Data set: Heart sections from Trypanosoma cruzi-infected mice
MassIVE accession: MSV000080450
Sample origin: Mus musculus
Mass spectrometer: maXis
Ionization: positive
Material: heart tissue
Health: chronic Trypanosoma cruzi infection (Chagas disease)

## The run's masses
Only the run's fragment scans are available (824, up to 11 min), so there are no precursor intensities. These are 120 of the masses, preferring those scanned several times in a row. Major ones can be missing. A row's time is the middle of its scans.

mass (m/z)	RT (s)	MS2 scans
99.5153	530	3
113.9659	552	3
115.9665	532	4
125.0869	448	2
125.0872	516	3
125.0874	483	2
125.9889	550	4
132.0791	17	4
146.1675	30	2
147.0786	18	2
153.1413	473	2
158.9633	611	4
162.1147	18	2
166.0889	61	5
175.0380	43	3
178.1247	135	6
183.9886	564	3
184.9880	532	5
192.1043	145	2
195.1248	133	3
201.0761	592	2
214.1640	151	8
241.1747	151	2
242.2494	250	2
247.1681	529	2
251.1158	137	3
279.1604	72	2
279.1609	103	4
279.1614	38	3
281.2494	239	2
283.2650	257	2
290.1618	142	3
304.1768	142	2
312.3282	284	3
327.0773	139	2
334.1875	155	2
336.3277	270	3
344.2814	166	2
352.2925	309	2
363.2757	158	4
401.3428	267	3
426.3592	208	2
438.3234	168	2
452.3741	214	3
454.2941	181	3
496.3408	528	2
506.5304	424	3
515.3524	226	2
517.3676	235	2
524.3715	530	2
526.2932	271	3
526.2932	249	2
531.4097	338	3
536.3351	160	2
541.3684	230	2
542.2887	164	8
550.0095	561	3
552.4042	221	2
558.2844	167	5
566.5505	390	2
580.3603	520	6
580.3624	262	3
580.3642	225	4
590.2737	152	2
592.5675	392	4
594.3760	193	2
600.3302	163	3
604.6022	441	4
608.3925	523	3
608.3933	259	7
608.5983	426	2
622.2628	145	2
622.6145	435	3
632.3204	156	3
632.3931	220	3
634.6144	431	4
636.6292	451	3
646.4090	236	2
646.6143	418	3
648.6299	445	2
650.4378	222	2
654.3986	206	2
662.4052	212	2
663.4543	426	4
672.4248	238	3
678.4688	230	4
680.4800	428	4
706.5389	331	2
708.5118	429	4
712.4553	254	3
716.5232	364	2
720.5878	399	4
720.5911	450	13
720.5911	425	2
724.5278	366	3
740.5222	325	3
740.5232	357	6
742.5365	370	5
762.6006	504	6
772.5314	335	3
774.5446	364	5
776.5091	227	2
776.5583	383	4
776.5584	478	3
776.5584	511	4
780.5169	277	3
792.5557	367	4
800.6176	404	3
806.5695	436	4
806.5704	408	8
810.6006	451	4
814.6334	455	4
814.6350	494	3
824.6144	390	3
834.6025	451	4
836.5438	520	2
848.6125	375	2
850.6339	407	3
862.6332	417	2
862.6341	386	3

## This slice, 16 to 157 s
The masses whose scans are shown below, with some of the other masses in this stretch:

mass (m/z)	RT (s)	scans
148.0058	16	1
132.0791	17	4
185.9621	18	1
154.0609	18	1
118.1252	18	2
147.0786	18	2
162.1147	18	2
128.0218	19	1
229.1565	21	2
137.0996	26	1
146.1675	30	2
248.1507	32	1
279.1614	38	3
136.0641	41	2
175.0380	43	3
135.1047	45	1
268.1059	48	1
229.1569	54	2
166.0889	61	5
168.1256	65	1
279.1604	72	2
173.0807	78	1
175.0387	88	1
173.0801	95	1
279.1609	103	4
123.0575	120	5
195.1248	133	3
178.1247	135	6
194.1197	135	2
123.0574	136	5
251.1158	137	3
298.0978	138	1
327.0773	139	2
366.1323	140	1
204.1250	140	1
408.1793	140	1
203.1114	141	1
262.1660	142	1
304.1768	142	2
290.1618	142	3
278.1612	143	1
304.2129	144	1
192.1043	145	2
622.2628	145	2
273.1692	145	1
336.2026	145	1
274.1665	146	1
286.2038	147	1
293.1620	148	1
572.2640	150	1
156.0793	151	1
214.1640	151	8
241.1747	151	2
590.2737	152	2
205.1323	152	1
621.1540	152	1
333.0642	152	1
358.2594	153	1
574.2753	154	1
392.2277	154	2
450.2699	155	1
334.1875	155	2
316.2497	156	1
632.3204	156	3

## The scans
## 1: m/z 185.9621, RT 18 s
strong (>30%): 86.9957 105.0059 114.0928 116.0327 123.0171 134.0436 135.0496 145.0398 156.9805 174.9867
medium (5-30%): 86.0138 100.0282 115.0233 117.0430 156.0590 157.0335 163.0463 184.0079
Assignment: Tentative composition C4H5KNO3S+. Another ion of the same compound would help confirm this. Much of the strong signal is not assigned to this ion.

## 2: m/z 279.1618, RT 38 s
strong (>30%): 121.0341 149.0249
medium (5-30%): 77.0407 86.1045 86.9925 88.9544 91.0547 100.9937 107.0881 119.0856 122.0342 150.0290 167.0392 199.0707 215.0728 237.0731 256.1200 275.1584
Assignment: Fragments with one fitting formula: 119.0856 C9H11+, 91.0547 C7H7+.

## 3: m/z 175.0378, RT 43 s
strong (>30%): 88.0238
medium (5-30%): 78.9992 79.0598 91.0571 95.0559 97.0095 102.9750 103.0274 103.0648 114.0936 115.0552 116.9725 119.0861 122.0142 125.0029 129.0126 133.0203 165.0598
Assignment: The ion at 88.0238 would be the monomer if this is a proton-bound dimer.

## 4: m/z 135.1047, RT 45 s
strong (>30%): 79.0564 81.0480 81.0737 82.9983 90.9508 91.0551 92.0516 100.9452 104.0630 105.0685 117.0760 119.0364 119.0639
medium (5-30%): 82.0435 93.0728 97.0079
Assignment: Losses from the precursor: CH5N to 104.0630, 3 H2O to 81.0737. Fragments with one fitting formula: 91.0551 C7H7+.

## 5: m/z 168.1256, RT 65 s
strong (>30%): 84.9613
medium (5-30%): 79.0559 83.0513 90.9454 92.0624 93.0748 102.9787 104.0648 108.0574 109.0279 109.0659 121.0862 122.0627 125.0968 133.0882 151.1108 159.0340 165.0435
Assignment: Losses from the precursor: H2O + NH3 to 133.0882. Fragments with one fitting formula: 125.0968 C8H13O+, 109.0659 C7H9O+.

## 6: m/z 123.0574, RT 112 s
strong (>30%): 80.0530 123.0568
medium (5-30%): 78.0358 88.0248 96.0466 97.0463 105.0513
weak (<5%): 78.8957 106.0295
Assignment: Losses from the precursor: HCN to 96.0466, CH3NO to 78.0358.

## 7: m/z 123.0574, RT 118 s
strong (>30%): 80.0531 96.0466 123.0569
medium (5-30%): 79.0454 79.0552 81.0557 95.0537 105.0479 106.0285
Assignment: Losses from the precursor: HCN to 96.0466. Fragments with one fitting formula: 79.0552 C6H7+.

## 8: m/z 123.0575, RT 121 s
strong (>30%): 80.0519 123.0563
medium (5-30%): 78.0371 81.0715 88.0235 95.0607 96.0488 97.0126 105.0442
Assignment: Losses from the precursor: HNCO to 80.0519, CH3NO to 78.0371. Fragments with one fitting formula: 95.0607 C5H7N2+.

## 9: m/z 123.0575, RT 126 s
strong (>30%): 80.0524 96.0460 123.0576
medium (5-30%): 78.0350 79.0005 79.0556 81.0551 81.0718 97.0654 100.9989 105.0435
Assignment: Losses from the precursor: HCN to 96.0460, HNCO to 80.0524, CH3NO to 78.0350. Fragments with one fitting formula: 78.0350 C5H4N+.

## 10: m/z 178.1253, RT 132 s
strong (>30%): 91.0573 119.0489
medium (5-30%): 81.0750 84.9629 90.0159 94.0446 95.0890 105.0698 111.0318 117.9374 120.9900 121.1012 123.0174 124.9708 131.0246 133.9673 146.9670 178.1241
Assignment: Unknown.

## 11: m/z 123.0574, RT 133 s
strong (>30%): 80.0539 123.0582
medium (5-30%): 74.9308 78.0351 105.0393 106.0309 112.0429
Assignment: Losses from the precursor: NH3 to 106.0309, CH3NO to 78.0351.

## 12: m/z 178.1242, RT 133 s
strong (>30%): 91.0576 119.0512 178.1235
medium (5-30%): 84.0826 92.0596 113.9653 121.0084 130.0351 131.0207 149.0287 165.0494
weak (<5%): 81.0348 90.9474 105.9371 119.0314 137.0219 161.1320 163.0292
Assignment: Composition C11H16NO+; not identified further. A better scan would help confirm this. Much of the strong signal is not assigned to this ion.

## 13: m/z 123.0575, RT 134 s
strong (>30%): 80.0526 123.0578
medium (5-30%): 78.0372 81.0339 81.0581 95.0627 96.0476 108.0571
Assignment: Losses from the precursor: HCN to 96.0476, HNCO to 80.0526.

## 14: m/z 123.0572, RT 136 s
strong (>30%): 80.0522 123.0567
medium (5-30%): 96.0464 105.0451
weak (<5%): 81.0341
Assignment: Losses from the precursor: HCN to 96.0464, HNCO to 80.0522.

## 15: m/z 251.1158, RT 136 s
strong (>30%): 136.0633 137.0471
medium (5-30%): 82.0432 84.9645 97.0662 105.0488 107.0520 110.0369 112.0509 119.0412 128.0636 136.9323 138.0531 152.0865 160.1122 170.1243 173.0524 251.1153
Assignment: Likely formula C11H14N4O3 ([M+H]+, ion C11H15N4O3+). A better scan would help confirm this.
Fragment ions: 251.1153 precursor; 137.0471 C7H7NO2+•; 136.0633 C7H8N2O+•; 112.0509 C4H6N3O+

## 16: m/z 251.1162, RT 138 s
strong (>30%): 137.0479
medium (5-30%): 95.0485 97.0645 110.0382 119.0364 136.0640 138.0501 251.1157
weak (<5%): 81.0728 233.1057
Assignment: Tentative composition C11H15N4O3+.
Fragment ions: 251.1157 precursor; 137.0479 C7H7NO2+•; 136.0640 C7H8N2O+•; 97.0645 C6H9O+; 95.0485 C6H7O+
Chance of each structure for C11H14N4O3 [M+H]+: Aristeromycin M, CC1CC(n2cnc3c(=O)[nH]cnc32)C(O)C1O: 0.09; O=c1[nH]cnc2c1ncn2CC1CCC(CO)O1: 0.07; not listed: 0.84

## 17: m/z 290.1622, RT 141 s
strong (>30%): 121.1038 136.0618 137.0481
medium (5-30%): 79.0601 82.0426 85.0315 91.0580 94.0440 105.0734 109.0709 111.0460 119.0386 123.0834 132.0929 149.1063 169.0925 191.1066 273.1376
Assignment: Tentative composition C13H24NO6+. A better scan would help confirm this. Much of the strong signal is not assigned to this ion.

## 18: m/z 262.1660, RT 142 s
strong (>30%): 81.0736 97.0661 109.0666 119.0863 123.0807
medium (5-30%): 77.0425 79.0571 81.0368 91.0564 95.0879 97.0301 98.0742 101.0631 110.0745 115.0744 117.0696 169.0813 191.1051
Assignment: Unassigned.

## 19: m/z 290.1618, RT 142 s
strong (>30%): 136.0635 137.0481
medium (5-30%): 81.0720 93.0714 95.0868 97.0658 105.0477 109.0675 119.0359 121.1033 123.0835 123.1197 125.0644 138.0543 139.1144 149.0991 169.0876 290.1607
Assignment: Tentative composition C13H24NO6+. A better scan would help confirm this.

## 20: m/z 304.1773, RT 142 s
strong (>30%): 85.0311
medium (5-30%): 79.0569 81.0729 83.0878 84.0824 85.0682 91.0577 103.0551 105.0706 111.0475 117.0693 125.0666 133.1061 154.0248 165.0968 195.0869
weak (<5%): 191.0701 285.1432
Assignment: Fragments with one fitting formula: 117.0693 C9H9+, 105.0706 C8H9+, 103.0551 C8H7+.

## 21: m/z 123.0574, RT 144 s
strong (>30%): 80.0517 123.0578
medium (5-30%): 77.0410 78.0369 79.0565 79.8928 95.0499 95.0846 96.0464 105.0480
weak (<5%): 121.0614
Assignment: Losses from the precursor: H2O to 105.0480, HNCO to 80.0517. Fragments with one fitting formula: 95.0499 C6H7O+.

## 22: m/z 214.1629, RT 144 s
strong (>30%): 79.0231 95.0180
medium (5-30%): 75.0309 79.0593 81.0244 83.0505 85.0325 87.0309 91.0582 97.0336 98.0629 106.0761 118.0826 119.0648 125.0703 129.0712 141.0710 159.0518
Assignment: Not annotated.

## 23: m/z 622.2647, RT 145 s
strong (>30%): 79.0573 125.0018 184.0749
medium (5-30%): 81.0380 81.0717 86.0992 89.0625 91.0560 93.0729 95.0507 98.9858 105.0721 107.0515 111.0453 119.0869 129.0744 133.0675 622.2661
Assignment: Fragments with one fitting formula: 111.0453 C6H7O2+.

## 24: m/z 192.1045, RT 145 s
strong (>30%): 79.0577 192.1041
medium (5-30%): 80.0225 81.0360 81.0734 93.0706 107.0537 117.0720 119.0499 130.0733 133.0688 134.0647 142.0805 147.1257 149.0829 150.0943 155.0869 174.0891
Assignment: Losses from the precursor: C2H2O to 150.0943, C2H5NO2 to 117.0720. Fragments with one fitting formula: 93.0706 C7H9+.

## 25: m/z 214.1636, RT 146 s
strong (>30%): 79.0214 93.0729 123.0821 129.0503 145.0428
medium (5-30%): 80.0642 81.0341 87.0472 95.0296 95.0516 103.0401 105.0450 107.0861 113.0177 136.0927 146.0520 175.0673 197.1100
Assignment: Unassigned.

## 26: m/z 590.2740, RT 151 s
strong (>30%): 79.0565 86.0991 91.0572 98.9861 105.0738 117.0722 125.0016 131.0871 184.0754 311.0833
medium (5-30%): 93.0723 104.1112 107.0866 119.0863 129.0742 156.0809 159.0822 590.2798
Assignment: Fragments with one fitting formula: 156.0809 C11H10N+, 119.0863 C9H11+, 107.0866 C8H11+.

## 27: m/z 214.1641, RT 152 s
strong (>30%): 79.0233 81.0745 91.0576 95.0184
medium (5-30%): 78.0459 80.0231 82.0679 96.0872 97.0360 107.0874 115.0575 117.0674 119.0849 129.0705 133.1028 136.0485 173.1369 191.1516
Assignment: Unknown.

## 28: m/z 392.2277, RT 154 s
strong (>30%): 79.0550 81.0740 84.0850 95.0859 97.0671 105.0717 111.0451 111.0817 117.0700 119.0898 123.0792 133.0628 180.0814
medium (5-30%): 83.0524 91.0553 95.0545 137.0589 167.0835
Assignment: Fragments with one fitting formula: 117.0700 C9H9+, 111.0451 C6H7O2+, 95.0859 C7H11+, 91.0553 C7H7+, 79.0550 C6H7+.

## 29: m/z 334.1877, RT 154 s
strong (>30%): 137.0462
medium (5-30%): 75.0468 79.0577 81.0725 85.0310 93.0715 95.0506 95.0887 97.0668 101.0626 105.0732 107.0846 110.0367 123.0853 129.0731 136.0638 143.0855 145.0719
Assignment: Fragments with one fitting formula: 143.0855 C11H11+.

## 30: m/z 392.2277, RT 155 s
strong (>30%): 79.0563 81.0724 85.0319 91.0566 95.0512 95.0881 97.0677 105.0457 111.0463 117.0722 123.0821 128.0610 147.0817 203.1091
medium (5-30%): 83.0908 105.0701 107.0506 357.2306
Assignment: Tentative composition C18H34NO8+. Much of the strong signal is not assigned to this ion.

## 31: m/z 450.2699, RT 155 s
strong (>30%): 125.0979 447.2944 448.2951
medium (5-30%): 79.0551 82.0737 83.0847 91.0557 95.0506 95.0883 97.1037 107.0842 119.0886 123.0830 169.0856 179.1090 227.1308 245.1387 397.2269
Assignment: Fragments with one fitting formula: 83.0847 C6H11+, 79.0551 C6H7+.

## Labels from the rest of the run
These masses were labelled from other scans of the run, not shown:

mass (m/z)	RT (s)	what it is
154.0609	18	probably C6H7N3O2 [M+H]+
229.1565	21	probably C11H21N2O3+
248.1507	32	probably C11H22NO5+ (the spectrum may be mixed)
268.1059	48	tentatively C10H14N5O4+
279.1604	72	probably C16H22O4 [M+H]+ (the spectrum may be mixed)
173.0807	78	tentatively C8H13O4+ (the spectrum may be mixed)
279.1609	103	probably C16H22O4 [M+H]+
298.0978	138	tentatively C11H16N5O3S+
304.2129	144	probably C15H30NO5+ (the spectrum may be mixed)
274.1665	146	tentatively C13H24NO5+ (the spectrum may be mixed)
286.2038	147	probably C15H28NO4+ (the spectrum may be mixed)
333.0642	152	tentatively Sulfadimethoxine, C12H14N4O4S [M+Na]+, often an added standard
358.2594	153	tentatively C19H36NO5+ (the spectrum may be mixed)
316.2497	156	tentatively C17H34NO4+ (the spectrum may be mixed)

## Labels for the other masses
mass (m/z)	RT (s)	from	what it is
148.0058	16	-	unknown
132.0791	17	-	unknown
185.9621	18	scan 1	tentatively C4H5KNO3S+ (the spectrum may be mixed)
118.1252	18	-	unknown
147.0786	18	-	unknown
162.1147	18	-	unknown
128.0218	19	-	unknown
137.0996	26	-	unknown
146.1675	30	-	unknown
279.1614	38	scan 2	unknown
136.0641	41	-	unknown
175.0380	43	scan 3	unknown
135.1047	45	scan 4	unknown
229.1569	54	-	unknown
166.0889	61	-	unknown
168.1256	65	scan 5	unknown
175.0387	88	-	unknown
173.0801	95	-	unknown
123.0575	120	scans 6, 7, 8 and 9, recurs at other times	unknown (perhaps background, or a peak's tail)
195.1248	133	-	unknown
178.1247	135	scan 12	probably C11H16NO+ (the spectrum may be mixed)
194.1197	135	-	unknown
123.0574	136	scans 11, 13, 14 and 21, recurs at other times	unknown (perhaps background, or a peak's tail)
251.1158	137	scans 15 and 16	probably C11H14N4O3 [M+H]+
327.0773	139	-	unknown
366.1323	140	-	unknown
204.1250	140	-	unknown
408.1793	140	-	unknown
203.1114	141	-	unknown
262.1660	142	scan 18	unknown
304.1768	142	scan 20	unknown
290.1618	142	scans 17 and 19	tentatively C13H24NO6+ (the spectrum may be mixed)
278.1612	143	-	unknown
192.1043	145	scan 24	unknown
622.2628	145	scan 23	unknown
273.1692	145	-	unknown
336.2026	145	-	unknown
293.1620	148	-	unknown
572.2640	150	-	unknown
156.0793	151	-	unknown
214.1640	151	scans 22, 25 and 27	unknown
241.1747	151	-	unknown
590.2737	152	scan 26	unknown
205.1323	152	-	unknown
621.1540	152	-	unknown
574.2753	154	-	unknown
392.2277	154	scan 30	tentatively C18H34NO8+ (the spectrum may be mixed)
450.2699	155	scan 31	unknown
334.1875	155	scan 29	unknown
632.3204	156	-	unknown